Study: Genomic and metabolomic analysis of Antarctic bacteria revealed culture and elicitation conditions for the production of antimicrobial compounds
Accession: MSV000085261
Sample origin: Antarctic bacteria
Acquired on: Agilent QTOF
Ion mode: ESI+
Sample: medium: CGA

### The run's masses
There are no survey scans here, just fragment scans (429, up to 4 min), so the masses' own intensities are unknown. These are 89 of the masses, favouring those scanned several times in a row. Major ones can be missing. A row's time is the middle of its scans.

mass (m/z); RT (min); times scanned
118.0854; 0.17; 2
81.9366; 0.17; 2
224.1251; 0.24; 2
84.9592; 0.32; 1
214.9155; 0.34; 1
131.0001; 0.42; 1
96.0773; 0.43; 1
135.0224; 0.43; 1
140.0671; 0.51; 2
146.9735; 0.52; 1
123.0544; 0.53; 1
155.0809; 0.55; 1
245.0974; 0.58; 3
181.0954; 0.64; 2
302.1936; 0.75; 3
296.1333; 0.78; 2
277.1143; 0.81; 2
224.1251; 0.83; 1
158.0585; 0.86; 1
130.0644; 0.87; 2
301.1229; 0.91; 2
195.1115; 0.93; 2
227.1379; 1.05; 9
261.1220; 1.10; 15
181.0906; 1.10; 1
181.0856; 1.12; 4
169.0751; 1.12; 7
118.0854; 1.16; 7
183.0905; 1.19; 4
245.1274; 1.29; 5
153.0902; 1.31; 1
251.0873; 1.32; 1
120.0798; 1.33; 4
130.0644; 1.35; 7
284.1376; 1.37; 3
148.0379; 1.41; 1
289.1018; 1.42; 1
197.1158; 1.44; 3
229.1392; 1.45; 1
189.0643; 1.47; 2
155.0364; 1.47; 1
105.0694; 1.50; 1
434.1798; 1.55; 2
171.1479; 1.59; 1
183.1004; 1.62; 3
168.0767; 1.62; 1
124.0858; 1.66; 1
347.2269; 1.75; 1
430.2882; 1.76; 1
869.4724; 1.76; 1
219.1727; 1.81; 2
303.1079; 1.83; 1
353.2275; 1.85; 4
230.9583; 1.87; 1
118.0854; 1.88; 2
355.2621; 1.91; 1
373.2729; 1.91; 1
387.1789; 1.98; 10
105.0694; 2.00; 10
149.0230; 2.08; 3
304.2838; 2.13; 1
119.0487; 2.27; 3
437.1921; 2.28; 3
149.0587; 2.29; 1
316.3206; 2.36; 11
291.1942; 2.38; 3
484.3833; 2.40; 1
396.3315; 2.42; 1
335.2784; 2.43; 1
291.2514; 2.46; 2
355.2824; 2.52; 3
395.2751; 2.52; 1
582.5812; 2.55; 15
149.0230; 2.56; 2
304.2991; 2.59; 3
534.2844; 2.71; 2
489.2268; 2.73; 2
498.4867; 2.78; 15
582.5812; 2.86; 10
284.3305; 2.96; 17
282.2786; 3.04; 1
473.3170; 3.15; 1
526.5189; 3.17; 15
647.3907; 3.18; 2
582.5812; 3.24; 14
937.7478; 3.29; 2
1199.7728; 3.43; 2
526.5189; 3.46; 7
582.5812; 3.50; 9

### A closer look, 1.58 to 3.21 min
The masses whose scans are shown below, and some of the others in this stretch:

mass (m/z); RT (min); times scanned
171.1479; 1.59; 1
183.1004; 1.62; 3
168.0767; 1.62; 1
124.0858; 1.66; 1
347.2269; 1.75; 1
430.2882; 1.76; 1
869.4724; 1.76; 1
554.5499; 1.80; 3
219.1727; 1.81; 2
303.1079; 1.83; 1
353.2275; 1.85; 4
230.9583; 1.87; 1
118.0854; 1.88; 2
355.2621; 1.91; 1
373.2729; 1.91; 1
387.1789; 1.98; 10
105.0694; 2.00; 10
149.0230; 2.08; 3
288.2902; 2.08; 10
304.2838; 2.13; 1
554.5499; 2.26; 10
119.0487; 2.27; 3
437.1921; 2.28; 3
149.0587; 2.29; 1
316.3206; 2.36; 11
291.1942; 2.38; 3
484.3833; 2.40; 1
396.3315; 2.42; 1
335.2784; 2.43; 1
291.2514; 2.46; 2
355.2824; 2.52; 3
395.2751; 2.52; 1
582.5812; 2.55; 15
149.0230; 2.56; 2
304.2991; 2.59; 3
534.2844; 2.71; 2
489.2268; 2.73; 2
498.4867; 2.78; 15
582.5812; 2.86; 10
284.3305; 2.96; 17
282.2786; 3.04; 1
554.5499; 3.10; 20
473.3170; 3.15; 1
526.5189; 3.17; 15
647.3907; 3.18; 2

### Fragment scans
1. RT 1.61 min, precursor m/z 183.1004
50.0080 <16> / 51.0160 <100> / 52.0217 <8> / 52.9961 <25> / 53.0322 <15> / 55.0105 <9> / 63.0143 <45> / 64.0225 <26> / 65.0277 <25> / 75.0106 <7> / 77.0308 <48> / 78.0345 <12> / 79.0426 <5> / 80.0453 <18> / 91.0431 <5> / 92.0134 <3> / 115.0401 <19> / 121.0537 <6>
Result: Ion formula probably C10H15O3+. This scan alone may not settle the call. Much of the strong signal is not assigned to this ion.

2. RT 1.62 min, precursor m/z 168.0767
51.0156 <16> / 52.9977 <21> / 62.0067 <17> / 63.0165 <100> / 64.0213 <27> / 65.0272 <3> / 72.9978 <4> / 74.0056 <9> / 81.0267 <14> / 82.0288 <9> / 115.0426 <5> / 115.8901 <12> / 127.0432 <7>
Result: Ion formula probably C7H10N3O2+. This scan alone may not settle the call. Much of the strong signal is not assigned to this ion.

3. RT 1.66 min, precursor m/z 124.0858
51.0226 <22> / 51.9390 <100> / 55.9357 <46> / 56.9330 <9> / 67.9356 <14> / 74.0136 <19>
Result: Likely inorganic or metal-containing ion. This scan alone may not settle the call.

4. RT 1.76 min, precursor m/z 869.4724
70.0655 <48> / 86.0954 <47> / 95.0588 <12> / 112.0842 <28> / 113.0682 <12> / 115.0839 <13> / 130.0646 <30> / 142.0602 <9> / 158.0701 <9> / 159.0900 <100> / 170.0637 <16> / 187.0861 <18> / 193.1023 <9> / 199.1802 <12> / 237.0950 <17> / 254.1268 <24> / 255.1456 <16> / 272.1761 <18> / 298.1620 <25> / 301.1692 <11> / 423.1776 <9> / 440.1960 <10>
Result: By mass alone: 86.0954 C5H12N+, 70.0655 C4H8N+. Possible markers: 86.0954 (leucine or isoleucine immonium), 70.0655 (proline immonium).

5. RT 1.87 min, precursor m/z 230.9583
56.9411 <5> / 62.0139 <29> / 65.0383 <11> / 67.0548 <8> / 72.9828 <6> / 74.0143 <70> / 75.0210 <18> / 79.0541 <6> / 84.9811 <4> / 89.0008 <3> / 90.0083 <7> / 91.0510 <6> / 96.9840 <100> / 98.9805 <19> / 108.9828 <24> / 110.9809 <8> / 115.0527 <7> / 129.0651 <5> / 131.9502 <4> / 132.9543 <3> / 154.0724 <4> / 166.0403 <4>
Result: No confident match or formula.

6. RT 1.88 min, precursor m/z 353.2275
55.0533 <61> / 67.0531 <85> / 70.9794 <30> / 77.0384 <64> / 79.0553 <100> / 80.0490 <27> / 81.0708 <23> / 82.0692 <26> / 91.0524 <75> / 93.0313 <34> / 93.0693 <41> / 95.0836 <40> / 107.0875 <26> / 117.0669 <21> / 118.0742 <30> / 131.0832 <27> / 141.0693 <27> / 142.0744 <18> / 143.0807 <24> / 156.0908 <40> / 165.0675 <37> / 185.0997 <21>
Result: Ion formula probably C20H33O5+.
Peak assignments:
141.0693 C11H9+
95.0836 C7H11+
93.0693 C7H9+
91.0524 C7H7+
81.0708 C6H9+
79.0553 C6H7+
77.0384 C6H5+
67.0531 C5H7+
55.0533 C4H7+

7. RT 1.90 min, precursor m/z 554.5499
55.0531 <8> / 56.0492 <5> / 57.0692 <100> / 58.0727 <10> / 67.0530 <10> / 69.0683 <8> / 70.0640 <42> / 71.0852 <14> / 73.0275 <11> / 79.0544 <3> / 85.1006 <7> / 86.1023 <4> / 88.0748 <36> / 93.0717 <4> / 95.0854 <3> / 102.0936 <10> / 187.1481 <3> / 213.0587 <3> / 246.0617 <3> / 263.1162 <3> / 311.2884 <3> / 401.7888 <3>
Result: Ion formula probably C35H72NO3+.
Peak assignments:
85.1006 C6H13+
73.0275 C3H5O2+
71.0852 C5H11+
69.0683 C5H9+
67.0530 C5H7+
57.0692 C4H9+
55.0531 C4H7+

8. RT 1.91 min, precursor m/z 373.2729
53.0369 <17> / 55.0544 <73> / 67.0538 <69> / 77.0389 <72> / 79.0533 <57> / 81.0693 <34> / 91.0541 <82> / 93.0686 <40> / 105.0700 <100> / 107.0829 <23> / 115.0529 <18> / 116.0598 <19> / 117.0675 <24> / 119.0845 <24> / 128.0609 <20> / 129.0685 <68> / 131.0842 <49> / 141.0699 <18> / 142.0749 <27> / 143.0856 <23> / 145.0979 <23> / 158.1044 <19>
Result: C24H37O3+; most likely C24H36O3 as [M+H]+. No structure assigned. Likely class: Steroids and steroid derivatives.
Peak assignments:
143.0856 C11H11+
141.0699 C11H9+
131.0842 C10H11+
129.0685 C10H9+
119.0845 C9H11+
115.0529 C9H7+
105.0700 C8H9+
93.0686 C7H9+
91.0541 C7H7+
81.0693 C6H9+
79.0533 C6H7+
77.0389 C6H5+
67.0538 C5H7+
55.0544 C4H7+
53.0369 C4H5+

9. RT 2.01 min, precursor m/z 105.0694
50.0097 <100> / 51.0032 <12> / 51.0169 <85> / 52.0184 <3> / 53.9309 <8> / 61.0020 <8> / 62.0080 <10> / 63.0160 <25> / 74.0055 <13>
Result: Composition C8H9+; not identified further. Much of the strong signal is not assigned to this ion.

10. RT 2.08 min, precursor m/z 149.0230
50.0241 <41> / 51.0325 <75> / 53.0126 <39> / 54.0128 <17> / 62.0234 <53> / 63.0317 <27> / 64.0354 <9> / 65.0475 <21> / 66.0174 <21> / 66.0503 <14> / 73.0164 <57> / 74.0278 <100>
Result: Ion formula probably C8H5O3+. Much of the strong signal is not assigned to this ion.

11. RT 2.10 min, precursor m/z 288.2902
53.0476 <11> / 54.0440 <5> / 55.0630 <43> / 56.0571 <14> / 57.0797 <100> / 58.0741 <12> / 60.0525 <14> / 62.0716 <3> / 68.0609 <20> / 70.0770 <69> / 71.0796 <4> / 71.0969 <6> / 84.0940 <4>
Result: Composition C17H38NO2+; not identified further. This scan alone may not settle the call. Much of the strong signal is not assigned to this ion.

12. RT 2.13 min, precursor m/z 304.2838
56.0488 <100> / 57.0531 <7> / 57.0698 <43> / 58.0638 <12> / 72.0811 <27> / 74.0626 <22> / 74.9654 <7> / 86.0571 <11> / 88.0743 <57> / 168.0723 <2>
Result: C17H38NO3+; most likely C17H37NO3 as [M+H]+. No structure assigned.
Peak assignments:
88.0743 C4H10NO+
72.0811 C4H10N+
58.0638 C3H8N+
57.0698 C4H9+
56.0488 C3H6N+
Candidates for C17H37NO3 [M+H]+, with the chance of each:
N,N-bis(2-hydroxyethyl)tridecan-1-amine oxide, CCCCCCCCCCCCC[N+]([O-])(CCO)CCO (12%)
CCCCCCCCCCCC[N+]([O-])(CCO)CCCO (in silico) (3%)
other (85%)

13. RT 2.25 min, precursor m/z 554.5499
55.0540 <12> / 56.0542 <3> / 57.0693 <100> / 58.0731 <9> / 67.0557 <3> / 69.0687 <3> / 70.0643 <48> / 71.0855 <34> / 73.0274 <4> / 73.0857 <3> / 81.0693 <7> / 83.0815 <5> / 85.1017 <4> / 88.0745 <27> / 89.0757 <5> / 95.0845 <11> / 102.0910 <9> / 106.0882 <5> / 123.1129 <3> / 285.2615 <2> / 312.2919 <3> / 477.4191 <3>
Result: Ion formula probably C35H72NO3+.
Peak assignments:
95.0845 C7H11+
81.0693 C6H9+
71.0855 C5H11+
57.0693 C4H9+
55.0540 C4H7+

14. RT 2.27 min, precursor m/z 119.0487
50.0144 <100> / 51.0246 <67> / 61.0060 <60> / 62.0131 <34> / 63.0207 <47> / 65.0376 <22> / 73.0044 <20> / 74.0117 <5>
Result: C8H7O+; most likely C8H6O as [M+H]+. No structure assigned. This scan alone may not settle the call.
Peak assignments:
65.0376 C5H5+ loss of C3H2O

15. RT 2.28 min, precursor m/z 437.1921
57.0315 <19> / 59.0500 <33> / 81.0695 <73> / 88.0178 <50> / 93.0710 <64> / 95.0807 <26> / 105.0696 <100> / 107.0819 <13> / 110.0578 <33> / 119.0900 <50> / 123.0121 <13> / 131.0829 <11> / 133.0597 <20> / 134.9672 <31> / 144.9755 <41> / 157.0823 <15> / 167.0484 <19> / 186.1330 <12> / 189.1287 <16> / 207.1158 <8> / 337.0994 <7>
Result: Ion formula probably C24H30NaO6+. This scan alone may not settle the call.
Peak assignments:
167.0484 C12H7O+
157.0823 C6H14NaO3+
134.9672 C4NaO4+
105.0696 C8H9+
93.0710 C7H9+
81.0695 C6H9+
59.0500 C3H7O+
Candidates for C24H30O6 [M+Na]+, with the chance of each:
Eplerenone, COC(=O)C1CC2=CC(=O)CCC2(C)C23OC2CC2(C)C(CCC24CCC(=O)O4)C13 (24%)
other (76%)

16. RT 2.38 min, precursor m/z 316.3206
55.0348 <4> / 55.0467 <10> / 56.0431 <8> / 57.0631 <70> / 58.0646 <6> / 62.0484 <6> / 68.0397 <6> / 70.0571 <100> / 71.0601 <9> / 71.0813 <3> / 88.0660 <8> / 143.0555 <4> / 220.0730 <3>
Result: Composition C19H42NO2+; not identified further. This scan alone may not settle the call. Much of the strong signal is not assigned to this ion.

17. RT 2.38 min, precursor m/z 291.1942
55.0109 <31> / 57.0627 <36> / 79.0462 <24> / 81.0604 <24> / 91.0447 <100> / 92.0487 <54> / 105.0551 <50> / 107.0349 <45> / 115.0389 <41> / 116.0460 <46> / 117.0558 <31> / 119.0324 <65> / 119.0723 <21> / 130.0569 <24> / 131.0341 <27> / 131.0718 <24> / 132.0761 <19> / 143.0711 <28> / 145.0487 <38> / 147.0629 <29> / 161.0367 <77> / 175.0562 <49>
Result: Ion formula probably C18H27O3+. This scan alone may not settle the call. Much of the strong signal is not assigned to this ion.

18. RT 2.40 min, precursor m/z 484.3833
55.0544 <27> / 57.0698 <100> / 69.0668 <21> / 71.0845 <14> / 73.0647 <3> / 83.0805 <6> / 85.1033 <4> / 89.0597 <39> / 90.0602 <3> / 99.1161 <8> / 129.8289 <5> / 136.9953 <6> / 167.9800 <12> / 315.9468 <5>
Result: C24H54NO8+; most likely C24H50O8 as [M+NH4]+. No structure assigned. Likely class: Organooxygen compounds.
Peak assignments:
99.1161 C7H15+
89.0597 C4H9O2+
71.0845 C5H11+
57.0698 C4H9+
55.0544 C4H7+
Candidates for C24H50O8 [M+NH4]+, with the chance of each:
CCCCCCCCCCOCCOCCOCCOCCOCCOCCOCCO (50%)
CC(C)CCCCCCCOCCOCCOCCOCCOCCOCCOCCO (5%)
CCCCCCCCOCCOCCOCCOCCOCCOCCOCCOCC (4%)
other (41%)

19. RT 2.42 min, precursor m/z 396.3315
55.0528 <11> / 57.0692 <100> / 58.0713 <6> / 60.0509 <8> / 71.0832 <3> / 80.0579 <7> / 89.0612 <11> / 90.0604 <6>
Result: C20H46NO6+; most likely C20H42O6 as [M+NH4]+. No structure assigned. This scan alone may not settle the call.
Peak assignments:
57.0692 C4H9+
55.0528 C4H7+
Candidates for C20H42O6 [M+NH4]+, with the chance of each:
2-[2-[2-[2-(2-decoxyethoxy)ethoxy]ethoxy]ethoxy]ethanol, CCCCCCCCCCOCCOCCOCCOCCOCCO (27%)
2-[2-[12-[2-(2-hydroxyethoxy)ethoxy]dodecoxy]ethoxy]ethanol, OCCOCCOCCCCCCCCCCCCOCCOCCO (6%)
other (67%)

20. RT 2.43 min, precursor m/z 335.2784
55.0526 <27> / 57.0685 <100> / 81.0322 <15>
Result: C18H39O5+; most likely C18H38O5 as [M+H]+. No structure assigned. Likely class: Organooxygen compounds. This scan alone may not settle the call.
Peak assignments:
81.0322 C5H5O+
57.0685 C4H9+
55.0526 C4H7+
Candidates for C18H38O5 [M+H]+, with the chance of each:
2-[2-[2-(2-decoxyethoxy)ethoxy]ethoxy]ethanol, CCCCCCCCCCOCCOCCOCCOCCO (42%)
2-[2-[2-[2-(3-methylnonoxy)ethoxy]ethoxy]ethoxy]ethanol, CCCCCCC(C)CCOCCOCCOCCOCCO (5%)
other (53%)

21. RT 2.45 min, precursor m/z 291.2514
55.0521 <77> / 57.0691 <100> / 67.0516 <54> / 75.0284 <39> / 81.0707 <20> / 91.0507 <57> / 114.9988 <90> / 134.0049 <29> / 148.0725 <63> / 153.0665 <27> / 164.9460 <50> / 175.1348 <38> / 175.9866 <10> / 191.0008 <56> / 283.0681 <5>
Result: Ion formula probably C16H35O4+. This scan alone may not settle the call. Much of the strong signal is not assigned to this ion.

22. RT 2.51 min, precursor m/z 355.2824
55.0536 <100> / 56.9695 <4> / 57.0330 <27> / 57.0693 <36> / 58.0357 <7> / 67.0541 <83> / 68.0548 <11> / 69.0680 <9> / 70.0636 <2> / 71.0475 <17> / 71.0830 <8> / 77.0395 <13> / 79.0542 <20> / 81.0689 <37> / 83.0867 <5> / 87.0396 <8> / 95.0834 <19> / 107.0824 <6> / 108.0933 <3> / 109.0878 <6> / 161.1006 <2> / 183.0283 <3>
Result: C21H39O4+; most likely C21H38O4 as [M+H]+. No structure assigned.
Peak assignments:
83.0867 C6H11+
81.0689 C6H9+
79.0542 C6H7+
77.0395 C6H5+
71.0475 C4H7O+
67.0541 C5H7+
57.0693 C4H9+
57.0330 C3H5O+
55.0536 C4H7+

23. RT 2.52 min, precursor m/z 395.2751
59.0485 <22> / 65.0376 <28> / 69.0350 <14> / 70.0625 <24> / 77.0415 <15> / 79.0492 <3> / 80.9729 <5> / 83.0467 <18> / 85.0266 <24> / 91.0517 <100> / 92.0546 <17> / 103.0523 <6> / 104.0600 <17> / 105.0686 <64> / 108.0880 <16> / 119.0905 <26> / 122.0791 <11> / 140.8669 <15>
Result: Ion formula probably C23H39O5+. This scan alone may not settle the call. Much of the strong signal is not assigned to this ion.

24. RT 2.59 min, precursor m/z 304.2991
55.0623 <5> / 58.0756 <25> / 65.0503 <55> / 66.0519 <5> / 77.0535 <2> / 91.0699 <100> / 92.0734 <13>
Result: Composition C21H38N+; not identified further. Much of the strong signal is not assigned to this ion.

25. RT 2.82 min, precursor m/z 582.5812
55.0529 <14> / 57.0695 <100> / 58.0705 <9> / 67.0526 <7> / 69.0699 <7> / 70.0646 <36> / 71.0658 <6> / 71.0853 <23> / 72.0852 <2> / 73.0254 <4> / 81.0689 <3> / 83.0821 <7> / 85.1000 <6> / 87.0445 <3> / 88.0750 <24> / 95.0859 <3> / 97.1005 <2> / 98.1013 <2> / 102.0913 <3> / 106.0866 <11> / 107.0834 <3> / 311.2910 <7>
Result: Tentative formulas, best first: C37H76NO3+, score 0.74. Top candidate: [M+H]+ of C37H75NO3. If C37H76NO3+: fragment formulas: 311.2910 C20H39O2+, 106.0866 C4H12NO2+, 88.0750 C4H10NO+, 85.1000 C6H13+, 71.0853 C5H11+, 70.0646 C4H8N+, 69.0699 C5H9+, 67.0526 C5H7+, 57.0695 C4H9+, 55.0529 C4H7+.

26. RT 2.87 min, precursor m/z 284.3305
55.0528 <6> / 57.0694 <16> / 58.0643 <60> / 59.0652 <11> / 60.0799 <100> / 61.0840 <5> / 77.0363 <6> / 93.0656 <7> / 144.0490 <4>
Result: Likely cetrimonium, CCCCCCCCCCCCCCCC[N+](C)(C)C or a close isomer (C19H42N, [M]+). Likely class: Organonitrogen compounds.
Peak assignments:
60.0799 C3H10N+
58.0643 C3H8N+
57.0694 C4H9+
55.0528 C4H7+

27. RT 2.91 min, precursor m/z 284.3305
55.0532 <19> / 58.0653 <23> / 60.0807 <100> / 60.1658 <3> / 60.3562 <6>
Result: Likely cetrimonium, CCCCCCCCCCCCCCCC[N+](C)(C)C or a close isomer (C19H42N, [M]+). Likely class: Organonitrogen compounds.
Peak assignments:
60.0807 C3H10N+
58.0653 C3H8N+
55.0532 C4H7+

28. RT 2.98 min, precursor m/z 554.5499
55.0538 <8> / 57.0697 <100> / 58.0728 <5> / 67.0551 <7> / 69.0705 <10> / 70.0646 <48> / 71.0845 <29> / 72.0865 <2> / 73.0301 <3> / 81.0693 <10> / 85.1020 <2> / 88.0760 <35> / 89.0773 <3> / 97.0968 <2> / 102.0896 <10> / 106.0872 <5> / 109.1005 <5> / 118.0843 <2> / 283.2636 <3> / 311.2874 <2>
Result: Ion formula probably C35H72NO3+.
Peak assignments:
109.1005 C8H13+
81.0693 C6H9+
71.0845 C5H11+
69.0705 C5H9+
67.0551 C5H7+
57.0697 C4H9+
55.0538 C4H7+

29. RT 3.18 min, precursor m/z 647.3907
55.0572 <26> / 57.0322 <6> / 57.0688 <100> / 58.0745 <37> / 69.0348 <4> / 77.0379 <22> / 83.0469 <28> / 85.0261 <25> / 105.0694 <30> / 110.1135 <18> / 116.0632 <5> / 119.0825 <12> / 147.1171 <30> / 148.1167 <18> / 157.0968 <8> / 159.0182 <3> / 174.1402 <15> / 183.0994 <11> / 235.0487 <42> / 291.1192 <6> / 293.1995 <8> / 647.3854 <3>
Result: By mass alone: 147.1171 C11H15+, 57.0688 C4H9+, 57.0322 C3H5O+.

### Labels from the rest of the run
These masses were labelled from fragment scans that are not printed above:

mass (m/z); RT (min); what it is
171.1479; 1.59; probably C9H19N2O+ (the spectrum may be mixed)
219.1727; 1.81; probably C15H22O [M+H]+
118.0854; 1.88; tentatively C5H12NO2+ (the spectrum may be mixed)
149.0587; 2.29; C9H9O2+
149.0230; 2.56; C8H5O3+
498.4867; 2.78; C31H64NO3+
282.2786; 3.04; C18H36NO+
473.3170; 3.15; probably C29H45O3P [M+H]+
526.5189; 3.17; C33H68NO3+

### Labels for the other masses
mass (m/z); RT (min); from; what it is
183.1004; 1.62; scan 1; tentatively C10H15O3+ (the spectrum may be mixed)
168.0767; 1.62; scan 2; tentatively C7H10N3O2+ (the spectrum may be mixed)
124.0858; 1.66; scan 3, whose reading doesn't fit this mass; unknown
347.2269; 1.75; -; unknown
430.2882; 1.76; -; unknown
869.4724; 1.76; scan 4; unknown
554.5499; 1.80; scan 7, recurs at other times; tentatively C35H72NO3+ (perhaps background, or a peak's tail)
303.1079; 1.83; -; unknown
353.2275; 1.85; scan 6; tentatively C20H33O5+
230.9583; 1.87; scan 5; unknown
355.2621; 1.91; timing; probably [M+H-H2O]+ of the molecule that gives 373.2729 (C24H36O3)
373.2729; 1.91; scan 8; probably C24H36O3 [M+H]+
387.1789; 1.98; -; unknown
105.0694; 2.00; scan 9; probably C8H9+ (the spectrum may be mixed)
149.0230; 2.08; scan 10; tentatively C8H5O3+ (the spectrum may be mixed)
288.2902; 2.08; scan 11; probably C17H38NO2+ (the spectrum may be mixed)
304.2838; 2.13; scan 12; probably C17H37NO3 [M+H]+
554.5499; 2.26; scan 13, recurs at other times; tentatively C35H72NO3+ (perhaps background, or a peak's tail)
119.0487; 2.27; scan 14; probably C8H6O [M+H]+
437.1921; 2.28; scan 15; tentatively C24H30NaO6+
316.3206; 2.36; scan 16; probably C19H42NO2+ (the spectrum may be mixed)
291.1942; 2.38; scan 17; tentatively C18H27O3+ (the spectrum may be mixed)
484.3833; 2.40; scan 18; probably C24H50O8 [M+NH4]+
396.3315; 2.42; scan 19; probably C20H42O6 [M+NH4]+
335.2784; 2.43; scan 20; probably C18H38O5 [M+H]+
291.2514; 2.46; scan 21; tentatively C16H35O4+ (the spectrum may be mixed)
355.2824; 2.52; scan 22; probably C21H38O4 [M+H]+
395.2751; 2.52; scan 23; tentatively C23H39O5+ (the spectrum may be mixed)
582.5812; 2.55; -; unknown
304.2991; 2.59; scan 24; probably C21H38N+ (the spectrum may be mixed)
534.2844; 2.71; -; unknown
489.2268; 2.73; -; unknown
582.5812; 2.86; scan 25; unknown
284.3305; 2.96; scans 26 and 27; likely cetrimonium or an isomer, C19H42N [M]+, usually a lab contaminant
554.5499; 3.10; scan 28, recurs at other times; tentatively C35H72NO3+ (perhaps background, or a peak's tail)
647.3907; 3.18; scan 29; unknown

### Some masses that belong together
- At 1.91 min, 2 masses probably come from one molecule, C24H36O3: 373.2729 [M+H]+ and 355.2621 [M+H-H2O]+.